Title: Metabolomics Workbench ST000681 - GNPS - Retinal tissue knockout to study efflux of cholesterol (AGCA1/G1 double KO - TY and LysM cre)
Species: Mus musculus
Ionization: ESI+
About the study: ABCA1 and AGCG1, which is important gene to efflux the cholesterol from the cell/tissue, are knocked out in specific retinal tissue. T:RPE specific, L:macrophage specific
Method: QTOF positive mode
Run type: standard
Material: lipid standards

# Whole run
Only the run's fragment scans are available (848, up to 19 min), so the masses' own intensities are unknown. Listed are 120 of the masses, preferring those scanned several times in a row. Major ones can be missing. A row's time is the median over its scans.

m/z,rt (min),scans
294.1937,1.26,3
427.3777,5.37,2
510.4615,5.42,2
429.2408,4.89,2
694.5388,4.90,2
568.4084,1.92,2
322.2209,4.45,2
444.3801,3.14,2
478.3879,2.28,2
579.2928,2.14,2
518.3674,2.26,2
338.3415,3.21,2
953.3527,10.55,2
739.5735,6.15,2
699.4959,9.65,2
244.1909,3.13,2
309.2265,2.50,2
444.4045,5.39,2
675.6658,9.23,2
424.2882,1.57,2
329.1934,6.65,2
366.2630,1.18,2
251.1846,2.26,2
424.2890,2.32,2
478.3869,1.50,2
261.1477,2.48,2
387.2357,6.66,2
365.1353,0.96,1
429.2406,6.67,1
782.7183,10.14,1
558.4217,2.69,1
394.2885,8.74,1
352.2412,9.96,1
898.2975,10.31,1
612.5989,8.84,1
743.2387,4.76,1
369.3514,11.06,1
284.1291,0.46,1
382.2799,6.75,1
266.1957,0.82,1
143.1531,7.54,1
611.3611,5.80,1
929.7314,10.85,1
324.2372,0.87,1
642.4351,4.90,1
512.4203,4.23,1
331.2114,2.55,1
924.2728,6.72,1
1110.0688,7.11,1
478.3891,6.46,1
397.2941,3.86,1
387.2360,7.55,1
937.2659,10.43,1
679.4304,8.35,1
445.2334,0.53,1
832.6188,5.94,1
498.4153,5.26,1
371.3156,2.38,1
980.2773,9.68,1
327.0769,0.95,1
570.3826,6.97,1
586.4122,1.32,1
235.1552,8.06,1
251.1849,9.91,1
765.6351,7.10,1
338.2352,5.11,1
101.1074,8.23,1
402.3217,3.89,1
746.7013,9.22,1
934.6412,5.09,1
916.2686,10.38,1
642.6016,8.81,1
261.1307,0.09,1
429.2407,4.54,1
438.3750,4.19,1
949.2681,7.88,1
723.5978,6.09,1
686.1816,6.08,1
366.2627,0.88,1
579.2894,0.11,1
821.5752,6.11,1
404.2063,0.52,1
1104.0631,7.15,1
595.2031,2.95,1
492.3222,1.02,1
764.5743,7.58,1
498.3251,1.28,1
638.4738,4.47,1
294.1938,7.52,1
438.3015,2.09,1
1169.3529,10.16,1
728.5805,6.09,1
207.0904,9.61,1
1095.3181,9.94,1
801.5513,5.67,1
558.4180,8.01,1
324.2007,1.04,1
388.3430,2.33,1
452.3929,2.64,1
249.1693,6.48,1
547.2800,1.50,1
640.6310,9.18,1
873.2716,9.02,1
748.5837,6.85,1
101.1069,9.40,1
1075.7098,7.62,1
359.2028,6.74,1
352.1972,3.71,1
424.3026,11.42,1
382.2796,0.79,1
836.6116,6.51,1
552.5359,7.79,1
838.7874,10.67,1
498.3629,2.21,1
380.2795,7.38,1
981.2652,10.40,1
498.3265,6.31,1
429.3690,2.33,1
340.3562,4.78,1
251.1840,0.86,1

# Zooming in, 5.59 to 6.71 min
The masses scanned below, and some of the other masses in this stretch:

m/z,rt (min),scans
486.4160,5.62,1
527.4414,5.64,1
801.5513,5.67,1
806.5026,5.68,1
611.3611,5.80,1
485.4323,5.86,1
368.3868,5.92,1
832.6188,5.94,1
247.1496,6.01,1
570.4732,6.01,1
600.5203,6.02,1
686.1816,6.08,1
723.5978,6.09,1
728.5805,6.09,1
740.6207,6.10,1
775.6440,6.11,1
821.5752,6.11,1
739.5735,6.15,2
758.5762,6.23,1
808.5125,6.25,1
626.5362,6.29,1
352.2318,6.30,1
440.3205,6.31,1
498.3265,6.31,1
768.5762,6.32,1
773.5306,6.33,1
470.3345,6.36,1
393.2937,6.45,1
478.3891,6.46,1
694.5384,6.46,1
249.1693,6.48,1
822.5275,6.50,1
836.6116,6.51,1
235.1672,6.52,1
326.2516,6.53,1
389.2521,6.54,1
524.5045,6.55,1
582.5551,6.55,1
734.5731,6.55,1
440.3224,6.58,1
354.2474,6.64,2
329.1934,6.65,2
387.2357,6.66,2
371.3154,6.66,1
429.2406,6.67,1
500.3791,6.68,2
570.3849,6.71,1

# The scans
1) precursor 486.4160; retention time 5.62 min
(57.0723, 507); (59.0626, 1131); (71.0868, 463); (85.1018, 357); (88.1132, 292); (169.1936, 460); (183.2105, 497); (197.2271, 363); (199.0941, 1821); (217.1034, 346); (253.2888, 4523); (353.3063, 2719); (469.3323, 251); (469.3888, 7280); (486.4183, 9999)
Precursor loses NH3 to 469.3888. Tentative formulas, best first: C28H56NO5+ 0.87. If right, neutral C28H52O5, [M+NH4]+. Under C28H56NO5+: assigned product ions: 469.3888 C28H53O5+, 253.2888 C18H37+, 197.2271 C14H29+, 183.2105 C13H27+, 85.1018 C6H13+. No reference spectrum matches.

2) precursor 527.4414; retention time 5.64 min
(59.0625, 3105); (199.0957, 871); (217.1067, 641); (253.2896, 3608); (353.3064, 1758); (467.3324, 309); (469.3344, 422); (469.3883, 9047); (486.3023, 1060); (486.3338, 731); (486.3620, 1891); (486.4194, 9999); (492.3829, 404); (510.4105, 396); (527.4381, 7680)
Composition C30H59N2O5+; not identified further. Another ion of the same compound would help confirm this.

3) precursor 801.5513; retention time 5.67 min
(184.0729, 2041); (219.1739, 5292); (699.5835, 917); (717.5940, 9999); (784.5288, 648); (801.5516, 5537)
Ion formula probably C48H73N4O6+. A better scan would help confirm this.

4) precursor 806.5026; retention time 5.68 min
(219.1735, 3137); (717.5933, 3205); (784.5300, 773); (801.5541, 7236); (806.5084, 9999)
Ion formula probably C48H69N3NaO6+.

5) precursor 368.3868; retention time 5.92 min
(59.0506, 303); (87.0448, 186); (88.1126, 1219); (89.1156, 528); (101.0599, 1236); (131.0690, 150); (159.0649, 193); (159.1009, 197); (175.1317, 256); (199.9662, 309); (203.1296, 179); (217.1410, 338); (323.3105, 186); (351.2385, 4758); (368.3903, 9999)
Small ions: 101.0599 C5H9O2+, 88.1126 C5H14N+. No confident formula. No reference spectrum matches.

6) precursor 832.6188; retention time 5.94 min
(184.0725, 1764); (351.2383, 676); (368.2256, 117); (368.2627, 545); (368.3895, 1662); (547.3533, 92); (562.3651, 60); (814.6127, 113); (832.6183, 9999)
Level 4: C49H87NO7P+.
Peak formulas, by exact mass:
  m/z 184.0725 C5H15NO4P+
  m/z 368.3895 C24H50NO+
  m/z 547.3533 C32H52O5P+
  m/z 814.6127 C49H85NO6P+ (H2O lost)
  m/z 832.6183 C49H87NO7P+ precursor

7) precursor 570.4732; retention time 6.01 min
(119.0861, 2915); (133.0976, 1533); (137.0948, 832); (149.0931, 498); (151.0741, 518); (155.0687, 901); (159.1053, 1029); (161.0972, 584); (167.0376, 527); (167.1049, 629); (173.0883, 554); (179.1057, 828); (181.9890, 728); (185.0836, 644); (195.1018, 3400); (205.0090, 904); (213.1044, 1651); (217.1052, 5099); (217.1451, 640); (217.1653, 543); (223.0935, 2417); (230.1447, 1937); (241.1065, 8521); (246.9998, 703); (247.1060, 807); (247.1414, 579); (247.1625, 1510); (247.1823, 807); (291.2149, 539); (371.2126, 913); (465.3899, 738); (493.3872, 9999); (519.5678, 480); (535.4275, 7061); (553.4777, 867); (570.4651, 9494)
Ion formula probably C33H64NO6+.
Peak formulas, by exact mass:
  m/z 119.0861 C9H11+
  m/z 151.0741 C9H11O2+
  m/z 179.1057 C11H15O2+
  m/z 195.1018 C11H15O3+
  m/z 241.1065 C12H17O5+
  m/z 291.2149 C15H31O5+
  m/z 493.3872 C30H53O5+
  m/z 570.4651 C33H64NO6+ precursor

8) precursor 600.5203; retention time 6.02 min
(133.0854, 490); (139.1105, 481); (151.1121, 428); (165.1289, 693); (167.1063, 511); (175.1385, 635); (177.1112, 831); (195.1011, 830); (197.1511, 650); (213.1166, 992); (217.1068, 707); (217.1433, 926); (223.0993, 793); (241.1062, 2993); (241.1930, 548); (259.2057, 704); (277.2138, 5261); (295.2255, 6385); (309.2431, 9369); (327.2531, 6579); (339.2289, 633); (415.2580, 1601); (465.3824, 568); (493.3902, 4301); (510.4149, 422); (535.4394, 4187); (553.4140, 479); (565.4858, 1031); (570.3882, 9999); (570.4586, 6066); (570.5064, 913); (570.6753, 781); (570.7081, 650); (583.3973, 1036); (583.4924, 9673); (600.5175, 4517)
Ion formula probably C35H70NO6+. A better scan would help confirm this.
Peak formulas, by exact mass:
  m/z 139.1105 C9H15O+
  m/z 151.1121 C10H15O+
  m/z 167.1063 C10H15O2+
  m/z 195.1011 C11H15O3+
  m/z 217.1068 C10H17O5+
  m/z 217.1433 C11H21O4+
  m/z 241.1062 C12H17O5+
  m/z 259.2057 C18H27O+
  m/z 295.2255 C18H31O3+
  m/z 309.2431 C19H33O3+
  m/z 327.2531 C19H35O4+
  m/z 570.5064 C34H68NO5+ (CH2O lost)
  m/z 583.4924 C35H67O6+ (NH3 lost)
  m/z 600.5175 C35H70NO6+ precursor

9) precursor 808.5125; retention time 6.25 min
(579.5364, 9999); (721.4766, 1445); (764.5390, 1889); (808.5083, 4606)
Ion formula probably C42H76NNaO10P+. Another ion of the same compound would help confirm this.

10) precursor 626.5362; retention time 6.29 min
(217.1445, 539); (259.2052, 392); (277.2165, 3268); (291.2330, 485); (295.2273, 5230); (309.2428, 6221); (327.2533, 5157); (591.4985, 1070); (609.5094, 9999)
Level 4: C37H68O6 | [M+NH4]+.
Peak formulas, by exact mass:
  m/z 277.2165 C18H29O2+
  m/z 291.2330 C19H31O2+
  m/z 295.2273 C18H31O3+
  m/z 309.2428 C19H33O3+
  m/z 327.2533 C19H35O4+
  m/z 591.4985 C37H67O5+ (H2O + NH3 lost)
  m/z 609.5094 C37H69O6+ (NH3 lost)

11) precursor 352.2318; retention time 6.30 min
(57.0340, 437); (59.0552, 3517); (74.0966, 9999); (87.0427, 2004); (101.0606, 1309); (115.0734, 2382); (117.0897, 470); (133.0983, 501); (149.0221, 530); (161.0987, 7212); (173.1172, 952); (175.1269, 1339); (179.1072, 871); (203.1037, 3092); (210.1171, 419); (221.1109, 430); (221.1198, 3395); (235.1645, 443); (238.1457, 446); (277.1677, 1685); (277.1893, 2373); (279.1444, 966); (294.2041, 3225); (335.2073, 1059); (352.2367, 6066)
Small ions: 173.1172 C9H17O3+, 74.0966 C4H12N+. No confident formula. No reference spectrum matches.

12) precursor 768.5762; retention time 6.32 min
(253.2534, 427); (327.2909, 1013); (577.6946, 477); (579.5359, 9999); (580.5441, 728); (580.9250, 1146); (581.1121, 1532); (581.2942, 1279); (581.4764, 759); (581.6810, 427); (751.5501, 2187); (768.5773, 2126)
PG 34:0, C40H79O10P, [M+NH4]+; phosphatidylglycerol (or its isomer BMP) by its class-specific fragments. Sum composition; the individual chains are not resolved.
Peak formulas, by exact mass:
  m/z 253.2534 C17H33O+
  m/z 327.2909 C23H37N+•
  m/z 579.5359 C37H71O4+
  m/z 751.5501 C40H80O10P+ (NH3 lost)
  m/z 768.5773 C40H83NO10P+ precursor

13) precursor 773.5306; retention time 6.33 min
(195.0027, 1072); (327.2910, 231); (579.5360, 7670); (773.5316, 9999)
Elutes with scan 12, and the two masses fit one molecule, C40H79O10P, as [M+NH4]+ there and [M+Na]+ here. So this ion is probably C40H79NaO10P+.
Peak formulas, by exact mass:
  m/z 195.0027 C3H9NaO6P+
  m/z 579.5360 C37H71O4+
  m/z 773.5316 C40H79NaO10P+ precursor

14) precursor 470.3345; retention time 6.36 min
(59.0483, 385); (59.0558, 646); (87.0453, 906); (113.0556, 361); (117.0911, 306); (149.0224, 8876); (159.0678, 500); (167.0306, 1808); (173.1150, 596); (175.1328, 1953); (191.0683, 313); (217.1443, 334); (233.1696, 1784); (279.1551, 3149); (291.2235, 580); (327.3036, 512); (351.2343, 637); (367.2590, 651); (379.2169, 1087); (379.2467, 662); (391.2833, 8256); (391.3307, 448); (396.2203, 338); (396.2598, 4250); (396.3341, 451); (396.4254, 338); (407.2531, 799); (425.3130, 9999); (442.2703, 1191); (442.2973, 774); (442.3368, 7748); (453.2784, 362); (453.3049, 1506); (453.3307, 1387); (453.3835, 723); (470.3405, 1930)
Precursor loses CO to 442.3368, CH3NO to 425.3130. No confident formula. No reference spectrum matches.

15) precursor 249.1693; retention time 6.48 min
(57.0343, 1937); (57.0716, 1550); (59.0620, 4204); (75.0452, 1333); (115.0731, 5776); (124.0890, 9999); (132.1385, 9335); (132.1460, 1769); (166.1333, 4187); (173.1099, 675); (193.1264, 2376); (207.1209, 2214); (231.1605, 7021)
Precursor loses C3H6 to 207.1209. Small ions: 166.1333 C9H16N3+, 132.1385 C7H18NO+, 57.0343 C3H5O+. No confident formula. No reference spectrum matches.

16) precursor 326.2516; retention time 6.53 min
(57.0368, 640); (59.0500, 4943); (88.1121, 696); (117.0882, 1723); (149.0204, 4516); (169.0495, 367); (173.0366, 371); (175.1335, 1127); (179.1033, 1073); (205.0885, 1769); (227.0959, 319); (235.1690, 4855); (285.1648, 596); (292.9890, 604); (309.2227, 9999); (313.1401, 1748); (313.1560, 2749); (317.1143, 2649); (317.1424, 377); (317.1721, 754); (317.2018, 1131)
Small ions: 88.1121 C5H14N+, 59.0500 C3H7O+. No confident formula. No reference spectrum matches.

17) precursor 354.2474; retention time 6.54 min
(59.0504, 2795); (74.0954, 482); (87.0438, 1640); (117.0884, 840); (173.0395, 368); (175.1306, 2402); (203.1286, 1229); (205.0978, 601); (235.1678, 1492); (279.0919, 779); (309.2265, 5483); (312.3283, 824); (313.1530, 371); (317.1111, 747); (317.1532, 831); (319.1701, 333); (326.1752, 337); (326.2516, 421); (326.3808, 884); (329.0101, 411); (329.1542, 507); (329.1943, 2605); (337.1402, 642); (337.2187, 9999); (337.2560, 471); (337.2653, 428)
Ion formula probably C16H36NO7+. The call may need more than this one scan.

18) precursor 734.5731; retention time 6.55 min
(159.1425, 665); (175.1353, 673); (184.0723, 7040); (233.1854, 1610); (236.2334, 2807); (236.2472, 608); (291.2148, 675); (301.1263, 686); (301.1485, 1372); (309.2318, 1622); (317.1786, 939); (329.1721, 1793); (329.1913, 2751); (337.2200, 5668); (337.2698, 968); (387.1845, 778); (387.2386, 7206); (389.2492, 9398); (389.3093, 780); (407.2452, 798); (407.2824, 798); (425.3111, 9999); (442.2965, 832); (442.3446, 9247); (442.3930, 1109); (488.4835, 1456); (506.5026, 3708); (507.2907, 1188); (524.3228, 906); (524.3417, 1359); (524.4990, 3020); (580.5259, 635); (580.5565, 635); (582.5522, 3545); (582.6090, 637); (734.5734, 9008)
Level 3: PC 32:0 | C40H80NO8P | [M+H]+.
Peak formulas, by exact mass:
  m/z 184.0723 C5H15NO4P+
  m/z 291.2148 C15H31O5+
  m/z 442.3446 C25H49NO3P+
  m/z 488.4835 C33H62NO+
  m/z 580.5259 C36H70NO4+
  m/z 734.5734 C40H81NO8P+ precursor

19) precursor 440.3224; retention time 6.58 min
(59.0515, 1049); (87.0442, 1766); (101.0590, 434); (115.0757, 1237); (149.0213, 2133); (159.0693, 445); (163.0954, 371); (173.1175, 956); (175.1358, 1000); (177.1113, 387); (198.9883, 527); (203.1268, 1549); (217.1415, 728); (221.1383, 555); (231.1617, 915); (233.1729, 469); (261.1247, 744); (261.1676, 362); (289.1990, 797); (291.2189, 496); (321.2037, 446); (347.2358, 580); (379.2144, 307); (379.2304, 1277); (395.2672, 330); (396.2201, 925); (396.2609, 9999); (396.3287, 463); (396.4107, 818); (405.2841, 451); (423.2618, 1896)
Small ions: 173.1175 C9H17O3+, 115.0757 C6H11O2+, 87.0442 C4H7O2+. Tentative formulas, best first: C21H46NO8+ 0.15. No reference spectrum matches.

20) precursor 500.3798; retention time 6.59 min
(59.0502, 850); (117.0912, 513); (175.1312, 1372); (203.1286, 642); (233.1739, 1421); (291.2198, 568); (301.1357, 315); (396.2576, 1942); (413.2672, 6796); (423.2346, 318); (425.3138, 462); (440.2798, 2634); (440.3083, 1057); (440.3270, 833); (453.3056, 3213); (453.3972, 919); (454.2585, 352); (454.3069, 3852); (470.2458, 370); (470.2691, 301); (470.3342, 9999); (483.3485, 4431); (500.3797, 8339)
Ion formula probably C24H54NO9+. The call may need more than this one scan.

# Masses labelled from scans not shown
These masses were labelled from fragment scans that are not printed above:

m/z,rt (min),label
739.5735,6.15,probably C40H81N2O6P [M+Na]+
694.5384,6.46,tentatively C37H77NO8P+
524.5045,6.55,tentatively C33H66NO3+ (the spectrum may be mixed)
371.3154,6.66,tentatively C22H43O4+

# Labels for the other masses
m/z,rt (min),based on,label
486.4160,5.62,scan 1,unassigned
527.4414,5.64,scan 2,probably C30H59N2O5+
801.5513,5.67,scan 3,tentatively C48H73N4O6+
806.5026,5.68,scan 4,tentatively C48H69N3NaO6+
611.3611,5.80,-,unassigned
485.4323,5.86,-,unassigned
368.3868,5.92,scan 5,unassigned
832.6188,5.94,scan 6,C49H87NO7P+
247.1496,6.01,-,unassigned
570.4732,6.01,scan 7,tentatively C33H64NO6+
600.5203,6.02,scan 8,tentatively C35H70NO6+
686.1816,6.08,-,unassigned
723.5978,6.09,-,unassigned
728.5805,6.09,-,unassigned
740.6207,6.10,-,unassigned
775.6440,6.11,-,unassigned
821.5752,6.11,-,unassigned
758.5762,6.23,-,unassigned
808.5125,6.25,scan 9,tentatively C42H76NNaO10P+
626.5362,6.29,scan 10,probably C37H68O6 [M+NH4]+
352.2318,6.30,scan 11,unassigned
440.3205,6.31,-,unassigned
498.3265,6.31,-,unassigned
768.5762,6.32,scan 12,"PG 34:0 or its isomer BMP, C40H79O10P [M+NH4]+"
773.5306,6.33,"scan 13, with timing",probably [M+Na]+ of the molecule that gives 768.5762 (PG 34:0 or its isomer BMP)
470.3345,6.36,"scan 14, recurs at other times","unassigned (perhaps background, or a peak's tail)"
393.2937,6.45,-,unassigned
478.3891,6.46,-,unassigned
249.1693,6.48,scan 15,unassigned
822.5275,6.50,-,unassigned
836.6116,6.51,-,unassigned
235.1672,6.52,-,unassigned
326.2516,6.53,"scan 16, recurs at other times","unassigned (perhaps background, or a peak's tail)"
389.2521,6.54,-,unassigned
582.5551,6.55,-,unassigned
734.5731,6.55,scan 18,"PC 32:0, C40H80NO8P [M+H]+"
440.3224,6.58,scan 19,unassigned
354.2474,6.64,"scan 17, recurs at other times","tentatively C16H36NO7+ (perhaps background, or a peak's tail)"
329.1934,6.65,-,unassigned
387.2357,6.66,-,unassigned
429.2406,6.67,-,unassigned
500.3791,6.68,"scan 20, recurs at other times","tentatively C24H54NO9+ (perhaps background, or a peak's tail)"
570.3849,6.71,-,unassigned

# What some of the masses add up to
- At 6.32 min, 2 masses probably come from one molecule, PG 34:0 or its isomer BMP (C40H79O10P): 768.5762 [M+NH4]+ and 773.5306 [M+Na]+.